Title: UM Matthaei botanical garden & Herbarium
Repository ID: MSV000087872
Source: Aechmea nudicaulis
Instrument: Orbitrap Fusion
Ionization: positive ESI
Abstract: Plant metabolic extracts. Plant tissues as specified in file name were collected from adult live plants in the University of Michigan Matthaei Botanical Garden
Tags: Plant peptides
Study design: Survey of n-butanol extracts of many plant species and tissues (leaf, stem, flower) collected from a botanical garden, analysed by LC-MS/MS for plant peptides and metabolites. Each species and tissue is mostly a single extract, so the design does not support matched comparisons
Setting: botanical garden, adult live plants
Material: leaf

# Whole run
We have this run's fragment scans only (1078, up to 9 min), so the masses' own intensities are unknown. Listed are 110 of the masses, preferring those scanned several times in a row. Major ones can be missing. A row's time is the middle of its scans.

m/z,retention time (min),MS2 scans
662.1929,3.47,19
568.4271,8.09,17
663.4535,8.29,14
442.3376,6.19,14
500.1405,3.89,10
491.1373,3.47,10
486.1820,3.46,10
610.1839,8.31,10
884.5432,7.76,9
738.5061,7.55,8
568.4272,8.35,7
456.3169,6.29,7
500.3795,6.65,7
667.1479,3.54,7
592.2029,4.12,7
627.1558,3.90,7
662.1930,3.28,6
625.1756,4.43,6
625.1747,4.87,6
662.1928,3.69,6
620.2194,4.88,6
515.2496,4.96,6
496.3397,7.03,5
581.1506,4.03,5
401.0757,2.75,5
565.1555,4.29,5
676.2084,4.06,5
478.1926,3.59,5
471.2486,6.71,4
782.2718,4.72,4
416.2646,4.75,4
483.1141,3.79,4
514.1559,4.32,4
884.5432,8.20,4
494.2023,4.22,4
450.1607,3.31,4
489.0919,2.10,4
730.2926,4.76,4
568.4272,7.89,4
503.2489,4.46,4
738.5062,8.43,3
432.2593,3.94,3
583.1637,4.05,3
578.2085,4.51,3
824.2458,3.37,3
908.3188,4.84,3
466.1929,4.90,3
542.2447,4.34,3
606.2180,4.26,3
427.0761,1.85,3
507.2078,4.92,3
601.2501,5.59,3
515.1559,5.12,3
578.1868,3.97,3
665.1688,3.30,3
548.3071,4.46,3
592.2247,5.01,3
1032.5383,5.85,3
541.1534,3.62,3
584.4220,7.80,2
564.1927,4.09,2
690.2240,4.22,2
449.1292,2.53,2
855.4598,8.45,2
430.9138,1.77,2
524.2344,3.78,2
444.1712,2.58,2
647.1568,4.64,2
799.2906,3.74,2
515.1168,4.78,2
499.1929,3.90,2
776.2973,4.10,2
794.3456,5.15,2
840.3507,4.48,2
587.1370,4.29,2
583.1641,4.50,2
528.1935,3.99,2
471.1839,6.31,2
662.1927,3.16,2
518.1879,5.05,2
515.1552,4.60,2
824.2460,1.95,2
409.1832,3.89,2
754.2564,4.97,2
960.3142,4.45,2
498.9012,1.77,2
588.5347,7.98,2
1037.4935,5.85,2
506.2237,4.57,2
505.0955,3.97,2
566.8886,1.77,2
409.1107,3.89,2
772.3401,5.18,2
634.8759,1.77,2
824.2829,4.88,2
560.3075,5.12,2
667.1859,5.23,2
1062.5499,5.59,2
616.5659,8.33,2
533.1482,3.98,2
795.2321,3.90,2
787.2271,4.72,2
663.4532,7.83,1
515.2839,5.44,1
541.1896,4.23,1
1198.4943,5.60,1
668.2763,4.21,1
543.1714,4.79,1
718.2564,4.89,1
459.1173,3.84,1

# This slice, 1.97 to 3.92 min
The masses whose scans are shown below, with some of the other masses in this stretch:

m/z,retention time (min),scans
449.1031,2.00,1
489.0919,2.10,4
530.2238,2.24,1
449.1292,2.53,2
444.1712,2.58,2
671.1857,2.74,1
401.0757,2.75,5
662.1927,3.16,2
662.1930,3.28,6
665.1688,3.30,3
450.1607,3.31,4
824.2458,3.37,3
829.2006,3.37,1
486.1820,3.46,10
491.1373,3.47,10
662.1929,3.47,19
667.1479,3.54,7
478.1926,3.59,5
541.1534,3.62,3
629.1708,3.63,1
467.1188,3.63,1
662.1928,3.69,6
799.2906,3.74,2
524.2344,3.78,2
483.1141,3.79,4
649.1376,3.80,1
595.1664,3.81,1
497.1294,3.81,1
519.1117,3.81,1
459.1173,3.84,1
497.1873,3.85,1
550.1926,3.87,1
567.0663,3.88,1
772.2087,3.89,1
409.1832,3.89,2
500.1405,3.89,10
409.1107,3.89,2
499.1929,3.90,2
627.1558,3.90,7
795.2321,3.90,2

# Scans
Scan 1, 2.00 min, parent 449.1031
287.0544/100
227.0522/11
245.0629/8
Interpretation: Best ion formula, uncertain: C28H17O6+. Possibly formed in the source.

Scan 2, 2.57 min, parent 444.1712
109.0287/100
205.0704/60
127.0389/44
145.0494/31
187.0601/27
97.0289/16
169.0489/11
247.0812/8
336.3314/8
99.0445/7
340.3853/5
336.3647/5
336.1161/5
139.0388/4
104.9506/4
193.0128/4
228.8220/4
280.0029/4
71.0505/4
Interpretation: Tentatively CC(=O)OCC1OC(OC2C(COC(C)=O)OC(O)C(O)C2O)C(O)C(O)C1O or a related isomer (C16H26O13, [M+NH4]+). Class: Organooxygen compounds.
Fragment ions:
  247.0812 C10H15O7+
  205.0704 C8H13O6+
  193.0128 C9H5O5+
  187.0601 C8H11O5+
  169.0489 C8H9O4+
  145.0494 C6H9O4+
  139.0388 C7H7O3+
  127.0389 C6H7O3+
  109.0287 C6H5O2+
  99.0445 C5H7O2+
  97.0289 C5H5O2+

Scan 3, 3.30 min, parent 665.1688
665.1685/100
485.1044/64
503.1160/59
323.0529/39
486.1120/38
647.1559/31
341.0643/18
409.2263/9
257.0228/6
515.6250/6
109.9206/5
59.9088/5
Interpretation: Ion C28H34NaO17+, likely [M+Na]+ of C28H34O17; structure open.
Fragment ions:
  665.1685 C28H34NaO17+ (precursor)
  503.1160 C22H24NaO12+
  485.1044 C22H22NaO11+
  341.0643 C16H14NaO7+
  323.0529 C16H12NaO6+

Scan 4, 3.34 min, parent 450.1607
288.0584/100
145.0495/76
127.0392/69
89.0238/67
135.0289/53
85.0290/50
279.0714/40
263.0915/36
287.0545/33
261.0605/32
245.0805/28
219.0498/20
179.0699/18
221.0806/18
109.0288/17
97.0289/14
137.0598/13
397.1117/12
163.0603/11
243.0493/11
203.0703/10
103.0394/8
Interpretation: Ion C18H28NO12+, likely [M+NH4]+ of C18H24O12; structure open. Class: Saccharolipids.
Fragment ions:
  287.0545 C15H11O6+
  279.0714 C10H15O9+
  261.0605 C10H13O8+
  245.0805 C14H13O4+
  243.0493 C10H11O7+
  221.0806 C12H13O4+
  219.0498 C8H11O7+
  203.0703 C12H11O3+
  179.0699 C10H11O3+
  163.0603 C6H11O5+
  145.0495 C6H9O4+
  137.0598 C8H9O2+
  135.0289 C4H7O5+
  127.0392 C6H7O3+
  109.0288 C6H5O2+
  103.0394 C4H7O3+
  97.0289 C5H5O2+
  89.0238 C3H5O3+
  85.0290 C4H5O2+
Ranked candidates for C18H24O12 [M+NH4]+:
  18% O=C(O)CC(O)C(=O)OCC1OC(OCCc2ccc(O)c(O)c2)C(O)C(O)C1O (in silico)
  82% other

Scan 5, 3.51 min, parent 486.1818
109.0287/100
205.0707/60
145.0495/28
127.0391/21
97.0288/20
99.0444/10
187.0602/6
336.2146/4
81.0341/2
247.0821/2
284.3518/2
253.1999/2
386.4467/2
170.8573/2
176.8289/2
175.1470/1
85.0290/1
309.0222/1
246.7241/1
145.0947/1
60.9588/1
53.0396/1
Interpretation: Ion C18H32NO14+, likely [M+NH4]+ of C18H28O14; structure open.
Fragment ions:
  205.0707 C8H13O6+
  187.0602 C8H11O5+
  145.0495 C6H9O4+
  127.0391 C6H7O3+
  109.0287 C6H5O2+
  99.0444 C5H7O2+
  97.0288 C5H5O2+
Ranked candidates for C18H28O14 [M+NH4]+:
  6% CC(=O)OCC1OC(OC2(COC(C)=O)OC(CO)C(O)C2O)C(O)C(OC(C)=O)C1O
  5% CC(=O)OCC1OC(CO)(OC2OC(CO)C(O)C(OC(C)=O)C2O)C(O)C1OC(C)=O
  4% CC(=O)OCC1OC(OC2(CO)OC(COC(C)=O)C(OC(C)=O)C2O)C(O)C(O)C1O
  85% other

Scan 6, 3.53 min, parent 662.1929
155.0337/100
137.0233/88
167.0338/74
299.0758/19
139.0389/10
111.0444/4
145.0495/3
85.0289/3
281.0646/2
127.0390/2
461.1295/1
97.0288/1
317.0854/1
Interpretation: Ion C27H36NO18+, likely [M+NH4]+ of C27H32O18; structure open.
Fragment ions:
  299.0758 C13H15O8+
  167.0338 C8H7O4+
  155.0337 C7H7O4+
  139.0389 C7H7O3+
  137.0233 C7H5O3+
  111.0444 C6H7O2+

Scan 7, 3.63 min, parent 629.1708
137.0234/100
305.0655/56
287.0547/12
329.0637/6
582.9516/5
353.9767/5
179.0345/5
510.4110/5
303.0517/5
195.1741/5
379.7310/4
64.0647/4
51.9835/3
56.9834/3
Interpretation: Ion C27H33O17+, likely [M+H]+ of C27H32O17; structure open. Class: Flavonoids.
Fragment ions:
  305.0655 C15H13O7+
  287.0547 C15H11O6+
  195.1741 C13H23O+
  179.0345 C9H7O4+
  137.0234 C7H5O3+

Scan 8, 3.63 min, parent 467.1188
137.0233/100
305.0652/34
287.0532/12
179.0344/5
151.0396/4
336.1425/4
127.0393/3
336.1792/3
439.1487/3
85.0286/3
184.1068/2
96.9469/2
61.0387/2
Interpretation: Ion C21H23O12+, likely [M+H]+ of C21H22O12; structure open. Class: Flavonoids.
Fragment ions:
  305.0652 C15H13O7+
  179.0344 C9H7O4+
  151.0396 C8H7O3+
  137.0233 C7H5O3+

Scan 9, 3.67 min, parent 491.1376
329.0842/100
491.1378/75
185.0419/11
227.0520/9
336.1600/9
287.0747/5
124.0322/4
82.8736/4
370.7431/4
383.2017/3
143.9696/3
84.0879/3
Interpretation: Elutes with scan 5, and together they fit one molecule, C18H28O14, as [M+NH4]+ there and [M+Na]+ here. The ion is then C18H28NaO14+.
Fragment ions:
  491.1378 C18H28NaO14+ (precursor)
  329.0842 C12H18NaO9+
  287.0747 C10H16NaO8+
  227.0520 C8H12NaO6+
  185.0419 C6H10NaO5+

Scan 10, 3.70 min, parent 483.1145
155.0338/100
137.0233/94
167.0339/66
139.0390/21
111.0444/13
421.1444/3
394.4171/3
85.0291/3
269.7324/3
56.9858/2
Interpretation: Ion C21H23O13+, likely [M+H]+ of C21H22O13; structure open.
Fragment ions:
  167.0339 C8H7O4+
  155.0338 C7H7O4+
  139.0390 C7H7O3+
  137.0233 C7H5O3+
  111.0444 C6H7O2+

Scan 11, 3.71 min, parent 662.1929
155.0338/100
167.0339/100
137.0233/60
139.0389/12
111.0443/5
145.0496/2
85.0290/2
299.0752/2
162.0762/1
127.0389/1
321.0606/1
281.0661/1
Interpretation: Ion C27H36NO18+, likely [M+NH4]+ of C27H32O18; structure open.
Fragment ions:
  167.0339 C8H7O4+
  155.0338 C7H7O4+
  139.0389 C7H7O3+
  137.0233 C7H5O3+
  111.0443 C6H7O2+

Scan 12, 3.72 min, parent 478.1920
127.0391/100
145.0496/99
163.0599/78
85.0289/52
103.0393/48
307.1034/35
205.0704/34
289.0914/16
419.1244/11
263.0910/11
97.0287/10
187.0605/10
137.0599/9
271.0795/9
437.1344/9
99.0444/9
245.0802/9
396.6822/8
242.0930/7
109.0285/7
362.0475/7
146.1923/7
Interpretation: Ion C20H32NO12+, likely [M+NH4]+ of C20H28O12; structure open.
Fragment ions:
  307.1034 C12H19O9+
  289.0914 C12H17O8+
  245.0802 C14H13O4+
  205.0704 C8H13O6+
  187.0605 C8H11O5+
  163.0599 C6H11O5+
  145.0496 C6H9O4+
  137.0599 C8H9O2+
  127.0391 C6H7O3+
  109.0285 C6H5O2+
  103.0393 C4H7O3+
  99.0444 C5H7O2+
  97.0287 C5H5O2+
  85.0289 C4H5O2+

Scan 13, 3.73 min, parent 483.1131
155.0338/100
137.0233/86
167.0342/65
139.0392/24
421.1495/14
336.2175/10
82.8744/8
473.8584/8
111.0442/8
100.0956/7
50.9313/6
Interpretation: Ion C21H23O13+, likely [M+H]+ of C21H22O13; structure open.
Fragment ions:
  167.0342 C8H7O4+
  155.0338 C7H7O4+
  139.0392 C7H7O3+
  137.0233 C7H5O3+
  111.0442 C6H7O2+

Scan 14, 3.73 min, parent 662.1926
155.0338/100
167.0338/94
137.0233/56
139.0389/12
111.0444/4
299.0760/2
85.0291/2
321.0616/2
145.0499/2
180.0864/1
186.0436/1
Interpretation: Ion C27H36NO18+, likely [M+NH4]+ of C27H32O18; structure open.
Fragment ions:
  167.0338 C8H7O4+
  155.0338 C7H7O4+
  139.0389 C7H7O3+
  137.0233 C7H5O3+
  111.0444 C6H7O2+

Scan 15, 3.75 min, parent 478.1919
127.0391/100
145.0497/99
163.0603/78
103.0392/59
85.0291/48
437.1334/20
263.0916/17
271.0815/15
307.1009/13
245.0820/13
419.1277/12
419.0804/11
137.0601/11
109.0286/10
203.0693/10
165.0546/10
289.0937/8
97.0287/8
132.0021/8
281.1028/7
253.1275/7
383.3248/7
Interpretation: Ion C20H32NO12+, likely [M+NH4]+ of C20H28O12; structure open.
Fragment ions:
  281.1028 C14H17O6+
  271.0815 C12H15O7+
  253.1275 C10H21O7+
  245.0820 C14H13O4+
  165.0546 C9H9O3+
  163.0603 C6H11O5+
  145.0497 C6H9O4+
  137.0601 C8H9O2+
  127.0391 C6H7O3+
  109.0286 C6H5O2+
  103.0392 C4H7O3+
  97.0287 C5H5O2+
  85.0291 C4H5O2+

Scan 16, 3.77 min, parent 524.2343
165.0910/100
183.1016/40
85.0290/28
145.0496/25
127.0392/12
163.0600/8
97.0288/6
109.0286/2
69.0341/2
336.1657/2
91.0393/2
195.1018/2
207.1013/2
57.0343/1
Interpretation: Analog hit: jasminoside R | CC1=C(C(=O)OC2OC(COC3OC(CO)C(O)C(O)C3O)C(O)C(O)C2O)C(C)(C)CC=C1 | [M+NH4]+ | delta +15.9949 | +O. Formula C22H34O13, [M+NH4]+. Likely change: an extra oxygen (hydroxylated or oxidized form). Treat the relationship as a lead only.
Fragment ions:
  183.1016 C10H15O3+
  165.0910 C10H13O2+
  163.0600 C6H11O5+
  145.0496 C6H9O4+
  127.0392 C6H7O3+
  109.0286 C6H5O2+
  97.0288 C5H5O2+
  91.0393 C3H7O3+
  85.0290 C4H5O2+
  69.0341 C4H5O+
  57.0343 C3H5O+

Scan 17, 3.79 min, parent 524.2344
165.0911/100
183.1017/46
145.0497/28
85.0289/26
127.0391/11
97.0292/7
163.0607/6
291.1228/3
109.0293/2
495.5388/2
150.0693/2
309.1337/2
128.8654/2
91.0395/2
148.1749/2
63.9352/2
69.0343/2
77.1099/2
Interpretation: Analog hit: jasminoside R | CC1=C(C(=O)OC2OC(COC3OC(CO)C(O)C(O)C3O)C(O)C(O)C2O)C(C)(C)CC=C1 | [M+NH4]+ | delta +15.9949 | +O. That gives C22H34O13 ([M+NH4]+). Reads as an extra oxygen (hydroxylated or oxidized form). The link is tentative.
Fragment ions:
  183.1017 C10H15O3+
  165.0911 C10H13O2+
  163.0607 C6H11O5+
  145.0497 C6H9O4+
  127.0391 C6H7O3+
  109.0293 C6H5O2+
  97.0292 C5H5O2+
  91.0395 C3H7O3+
  85.0289 C4H5O2+
  69.0343 C4H5O+

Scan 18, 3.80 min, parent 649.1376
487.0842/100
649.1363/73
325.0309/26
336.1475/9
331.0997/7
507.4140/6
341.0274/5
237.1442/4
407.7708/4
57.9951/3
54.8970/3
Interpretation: Ion C27H30NaO17+, likely [M+Na]+ of C27H30O17; structure open. Class: Flavonoids.
Fragment ions:
  649.1363 C27H30NaO17+ (precursor)
  487.0842 C21H20NaO12+
  341.0274 C15H10NaO8+
  331.0997 C12H20NaO9+
Ranked candidates for C27H30O17 [M+Na]+:
  11% q-Gal-glu, O=c1c(OC2OC(CO)C(O)C(O)C2O)c(-c2ccc(O)c(O)c2)oc2cc(OC3OC(CO)C(O)C(O)C3O)cc(O)c12
  6% Quercetin 7,4'-diglucoside, O=c1c(O)c(-c2ccc(OC3OC(CO)C(O)C(O)C3O)c(O)c2)oc2cc(OC3OC(CO)C(O)C(O)C3O)cc(O)c12
  5% Quercetin-3,4'-O-di-beta-glucoside, O=c1c(OC2OC(CO)C(O)C(O)C2O)c(-c2ccc(OC3OC(CO)C(O)C(O)C3O)c(O)c2)oc2cc(O)cc(O)c12
  4% O=c1cc(-c2ccc(O)c(O)c2)oc2c(OC3OC(CO)C(O)C(O)C3O)c(OC3OC(CO)C(O)C(O)C3O)cc(O)c12
  3% O=c1c(O)c(-c2ccc(OC3OC(CO)C(O)C(O)C3O)c(O)c2)oc2cc(O)cc(OC3OC(CO)C(O)C(O)C3O)c12
  71% other

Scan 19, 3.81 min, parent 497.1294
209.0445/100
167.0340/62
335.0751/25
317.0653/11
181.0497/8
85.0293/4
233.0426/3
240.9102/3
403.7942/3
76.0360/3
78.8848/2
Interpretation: Ion C22H25O13+, likely [M+H]+ of C22H24O13; structure open.
Fragment ions:
  317.0653 C16H13O7+
  209.0445 C10H9O5+
  181.0497 C9H9O4+
  167.0340 C8H7O4+
  85.0293 C4H5O2+
Ranked candidates for C22H24O13 [M+H]+:
  26% Cc1c(O)cc2c(c1O)C(=O)C(O)C(c1cc(O)c(O)c(OC3OC(CO)C(O)C(O)C3O)c1)O2
  74% other

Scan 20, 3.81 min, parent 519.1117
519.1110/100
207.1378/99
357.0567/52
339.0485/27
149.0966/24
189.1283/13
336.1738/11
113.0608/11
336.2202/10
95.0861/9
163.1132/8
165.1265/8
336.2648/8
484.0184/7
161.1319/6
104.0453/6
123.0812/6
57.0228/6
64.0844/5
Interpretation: Elutes with scan 19, and together they fit one molecule, C22H24O13, as [M+H]+ there and [M+Na]+ here. The ion is then C22H24NaO13+.
Fragment ions:
  519.1110 C22H24NaO13+ (precursor)
  339.0485 C16H12NaO7+
  207.1378 C13H19O2+
  189.1283 C13H17O+
  161.1319 C12H17+
  149.0966 C10H13O+
  123.0812 C8H11O+
  113.0608 C6H9O2+
  95.0861 C7H11+

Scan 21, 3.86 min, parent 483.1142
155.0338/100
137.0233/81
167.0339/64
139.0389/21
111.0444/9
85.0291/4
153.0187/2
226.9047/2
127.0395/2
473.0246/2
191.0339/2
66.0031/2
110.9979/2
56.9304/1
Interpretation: Ion formula C21H23O13+; adduct and structure open.
Fragment ions:
  167.0339 C8H7O4+
  155.0338 C7H7O4+
  139.0389 C7H7O3+
  137.0233 C7H5O3+
  111.0444 C6H7O2+
  85.0291 C4H5O2+

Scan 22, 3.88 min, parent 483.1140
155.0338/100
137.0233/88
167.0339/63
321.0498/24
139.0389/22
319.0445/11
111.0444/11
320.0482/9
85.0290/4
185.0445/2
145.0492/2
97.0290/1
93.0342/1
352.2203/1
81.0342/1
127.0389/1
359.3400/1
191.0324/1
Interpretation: Ion C21H23O13+, likely [M+H]+ of C21H22O13; structure open.
Fragment ions:
  319.0445 C15H11O8+
  167.0339 C8H7O4+
  155.0338 C7H7O4+
  139.0389 C7H7O3+
  137.0233 C7H5O3+
  111.0444 C6H7O2+

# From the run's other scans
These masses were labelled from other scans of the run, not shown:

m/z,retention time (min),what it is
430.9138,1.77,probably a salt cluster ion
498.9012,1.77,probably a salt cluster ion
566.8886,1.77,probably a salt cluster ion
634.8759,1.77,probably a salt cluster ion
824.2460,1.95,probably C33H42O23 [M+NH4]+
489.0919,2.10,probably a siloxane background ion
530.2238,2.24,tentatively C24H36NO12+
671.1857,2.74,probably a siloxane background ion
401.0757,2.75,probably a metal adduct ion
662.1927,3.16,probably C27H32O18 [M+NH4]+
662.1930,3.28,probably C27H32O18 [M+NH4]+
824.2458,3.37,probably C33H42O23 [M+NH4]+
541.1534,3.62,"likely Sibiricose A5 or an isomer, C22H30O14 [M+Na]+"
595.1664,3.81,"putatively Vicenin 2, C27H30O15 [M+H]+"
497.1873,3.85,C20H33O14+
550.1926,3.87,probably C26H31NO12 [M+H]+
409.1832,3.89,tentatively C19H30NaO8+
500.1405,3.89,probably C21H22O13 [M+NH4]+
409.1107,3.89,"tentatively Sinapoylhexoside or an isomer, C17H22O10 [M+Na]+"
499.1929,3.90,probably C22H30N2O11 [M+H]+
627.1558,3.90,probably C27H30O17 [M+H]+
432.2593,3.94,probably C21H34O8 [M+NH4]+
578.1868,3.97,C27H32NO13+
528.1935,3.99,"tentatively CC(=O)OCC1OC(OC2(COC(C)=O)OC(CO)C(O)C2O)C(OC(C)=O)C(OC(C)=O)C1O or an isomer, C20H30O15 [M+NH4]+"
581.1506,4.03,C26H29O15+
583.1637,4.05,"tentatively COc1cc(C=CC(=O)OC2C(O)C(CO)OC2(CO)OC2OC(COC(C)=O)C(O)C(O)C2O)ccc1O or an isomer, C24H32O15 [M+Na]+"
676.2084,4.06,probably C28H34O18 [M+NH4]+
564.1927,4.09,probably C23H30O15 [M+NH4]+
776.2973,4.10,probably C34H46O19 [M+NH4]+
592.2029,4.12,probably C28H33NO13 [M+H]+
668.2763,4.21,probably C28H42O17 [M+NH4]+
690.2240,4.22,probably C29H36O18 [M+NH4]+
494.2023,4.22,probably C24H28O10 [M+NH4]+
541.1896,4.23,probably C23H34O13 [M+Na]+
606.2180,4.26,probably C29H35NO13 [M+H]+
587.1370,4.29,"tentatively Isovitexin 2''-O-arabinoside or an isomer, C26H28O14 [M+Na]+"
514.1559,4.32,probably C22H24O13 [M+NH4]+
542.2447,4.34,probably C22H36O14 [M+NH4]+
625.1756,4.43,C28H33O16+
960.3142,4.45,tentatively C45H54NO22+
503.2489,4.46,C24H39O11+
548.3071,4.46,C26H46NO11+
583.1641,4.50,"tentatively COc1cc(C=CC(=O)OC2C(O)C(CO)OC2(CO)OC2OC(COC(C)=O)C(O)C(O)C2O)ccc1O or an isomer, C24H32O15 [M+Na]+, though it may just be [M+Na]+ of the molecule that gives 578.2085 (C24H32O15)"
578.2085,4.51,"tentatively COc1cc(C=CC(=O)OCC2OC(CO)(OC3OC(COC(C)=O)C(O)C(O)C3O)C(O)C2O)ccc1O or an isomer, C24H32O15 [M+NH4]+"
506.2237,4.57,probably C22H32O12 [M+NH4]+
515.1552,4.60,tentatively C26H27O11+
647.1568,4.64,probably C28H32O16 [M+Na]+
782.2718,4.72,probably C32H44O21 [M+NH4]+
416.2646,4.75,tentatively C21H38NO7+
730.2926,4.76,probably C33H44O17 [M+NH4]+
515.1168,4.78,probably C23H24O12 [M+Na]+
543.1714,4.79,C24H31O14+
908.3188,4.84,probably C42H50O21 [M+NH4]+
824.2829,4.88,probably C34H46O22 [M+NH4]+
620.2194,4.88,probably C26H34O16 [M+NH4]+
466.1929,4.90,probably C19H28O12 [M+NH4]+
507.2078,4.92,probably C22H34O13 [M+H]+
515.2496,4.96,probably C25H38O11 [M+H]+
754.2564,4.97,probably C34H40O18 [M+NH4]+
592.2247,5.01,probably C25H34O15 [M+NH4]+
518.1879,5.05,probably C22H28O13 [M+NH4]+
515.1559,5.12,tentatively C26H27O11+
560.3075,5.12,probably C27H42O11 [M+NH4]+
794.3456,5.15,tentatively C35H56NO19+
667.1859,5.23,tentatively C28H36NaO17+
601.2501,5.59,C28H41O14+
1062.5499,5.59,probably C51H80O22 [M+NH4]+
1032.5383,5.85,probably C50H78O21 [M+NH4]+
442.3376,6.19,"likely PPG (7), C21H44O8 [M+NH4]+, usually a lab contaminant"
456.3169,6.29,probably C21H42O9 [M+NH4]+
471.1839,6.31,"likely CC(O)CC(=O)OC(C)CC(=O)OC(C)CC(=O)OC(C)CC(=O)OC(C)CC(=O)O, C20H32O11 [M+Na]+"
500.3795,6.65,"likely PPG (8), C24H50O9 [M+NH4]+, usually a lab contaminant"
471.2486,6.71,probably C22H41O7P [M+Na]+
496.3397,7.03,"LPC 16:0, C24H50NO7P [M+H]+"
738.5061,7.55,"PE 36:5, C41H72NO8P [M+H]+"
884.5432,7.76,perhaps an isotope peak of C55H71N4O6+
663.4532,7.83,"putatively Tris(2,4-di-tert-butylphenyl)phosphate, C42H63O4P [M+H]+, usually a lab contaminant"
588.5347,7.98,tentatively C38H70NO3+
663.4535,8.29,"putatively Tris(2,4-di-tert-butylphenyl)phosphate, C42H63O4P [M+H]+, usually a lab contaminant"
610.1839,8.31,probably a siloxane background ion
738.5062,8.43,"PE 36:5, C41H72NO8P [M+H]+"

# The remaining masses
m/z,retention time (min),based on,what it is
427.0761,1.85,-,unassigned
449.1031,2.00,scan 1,tentatively C28H17O6+
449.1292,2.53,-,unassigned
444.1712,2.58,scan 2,"tentatively CC(=O)OCC1OC(OC2C(COC(C)=O)OC(O)C(O)C2O)C(O)C(O)C1O or an isomer, C16H26O13 [M+NH4]+"
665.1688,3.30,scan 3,probably C28H34O17 [M+Na]+
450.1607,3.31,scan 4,probably C18H24O12 [M+NH4]+
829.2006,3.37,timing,probably [M+Na]+ of the molecule that gives 824.2458 (C33H42O23)
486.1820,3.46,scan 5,probably C18H28O14 [M+NH4]+
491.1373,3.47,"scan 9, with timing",probably [M+Na]+ of the molecule that gives 486.1820 (C18H28O14)
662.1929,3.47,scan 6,probably C27H32O18 [M+NH4]+
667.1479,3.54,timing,probably [M+Na]+ of the molecule that gives 662.1929 (C27H32O18)
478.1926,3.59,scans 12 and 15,probably C20H28O12 [M+NH4]+
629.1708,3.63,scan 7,probably C27H32O17 [M+H]+
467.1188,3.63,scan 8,probably C21H22O12 [M+H]+
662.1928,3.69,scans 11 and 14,probably C27H32O18 [M+NH4]+
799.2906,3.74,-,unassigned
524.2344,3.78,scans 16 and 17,probably C22H34O13 [M+NH4]+
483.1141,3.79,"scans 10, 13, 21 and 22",probably C21H22O13 [M+H]+
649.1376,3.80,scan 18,probably C27H30O17 [M+Na]+
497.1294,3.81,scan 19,probably C22H24O13 [M+H]+
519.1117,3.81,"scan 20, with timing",probably [M+Na]+ of the molecule that gives 497.1294 (C22H24O13)
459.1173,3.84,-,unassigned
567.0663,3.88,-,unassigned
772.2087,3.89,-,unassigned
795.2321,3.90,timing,probably [2M+Na]+ of the molecule that gives 409.1107 (tentatively Sinapoylhexoside or an isomer)
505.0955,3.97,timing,probably [M+Na]+ of the molecule that gives 500.1405 (C21H22O13)
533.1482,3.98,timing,probably [M+Na]+ of the molecule that gives 528.1935 (C20H30O15)
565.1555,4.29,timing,probably [M+H]+ of the molecule that gives 587.1370 (tentatively Isovitexin 2''-O-arabinoside or an isomer)
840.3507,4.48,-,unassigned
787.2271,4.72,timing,probably [M+Na]+ of the molecule that gives 782.2718 (C32H44O21)
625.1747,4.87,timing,probably [M+Na]+ of the molecule that gives 620.2194 (C26H34O16)
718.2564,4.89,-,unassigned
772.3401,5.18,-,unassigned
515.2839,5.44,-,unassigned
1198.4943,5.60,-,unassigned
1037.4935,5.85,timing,probably [M+Na]+ of the molecule that gives 1032.5383 (C50H78O21)
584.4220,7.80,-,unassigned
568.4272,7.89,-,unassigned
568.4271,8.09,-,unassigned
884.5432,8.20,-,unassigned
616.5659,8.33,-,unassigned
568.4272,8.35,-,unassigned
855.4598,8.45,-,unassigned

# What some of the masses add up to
- At 3.37 min, 2 masses probably come from one molecule, C33H42O23: 824.2458 [M+NH4]+ and 829.2006 [M+Na]+.
- At 3.46 min, 2 masses probably come from one molecule, C18H28O14: 486.1820 [M+NH4]+ and 491.1373 [M+Na]+.
- At 3.47 min, 2 masses probably come from one molecule, C27H32O18: 662.1929 [M+NH4]+ and 667.1479 [M+Na]+.
- At 3.81 min, 2 masses probably come from one molecule, C22H24O13: 497.1294 [M+H]+ and 519.1117 [M+Na]+.
- At 3.89 min, 2 masses probably come from one molecule, C21H22O13: 500.1405 [M+NH4]+ and 505.0955 [M+Na]+.
- At 3.89 min, 2 masses probably come from one molecule, tentatively Sinapoylhexoside or an isomer (C17H22O10): 409.1107 [M+Na]+ and 795.2321 [2M+Na]+.
- At 3.99 min, 2 masses probably come from one molecule, tentatively CC(=O)OCC1OC(OC2(COC(C)=O)OC(CO)C(O)C2O)C(OC(C)=O)C(OC(C)=O)C1O or an isomer (C20H30O15): 528.1935 [M+NH4]+ and 533.1482 [M+Na]+.
- At 4.29 min, 2 masses probably come from one molecule, tentatively Isovitexin 2''-O-arabinoside or an isomer (C26H28O14): 587.1370 [M+Na]+ and 565.1555 [M+H]+.
- At 4.72 min, 2 masses probably come from one molecule, C32H44O21: 782.2718 [M+NH4]+ and 787.2271 [M+Na]+.
- At 4.88 min, 2 masses probably come from one molecule, C26H34O16: 620.2194 [M+NH4]+ and 625.1747 [M+Na]+.
- At 5.85 min, 2 masses probably come from one molecule, C50H78O21: 1032.5383 [M+NH4]+ and 1037.4935 [M+Na]+.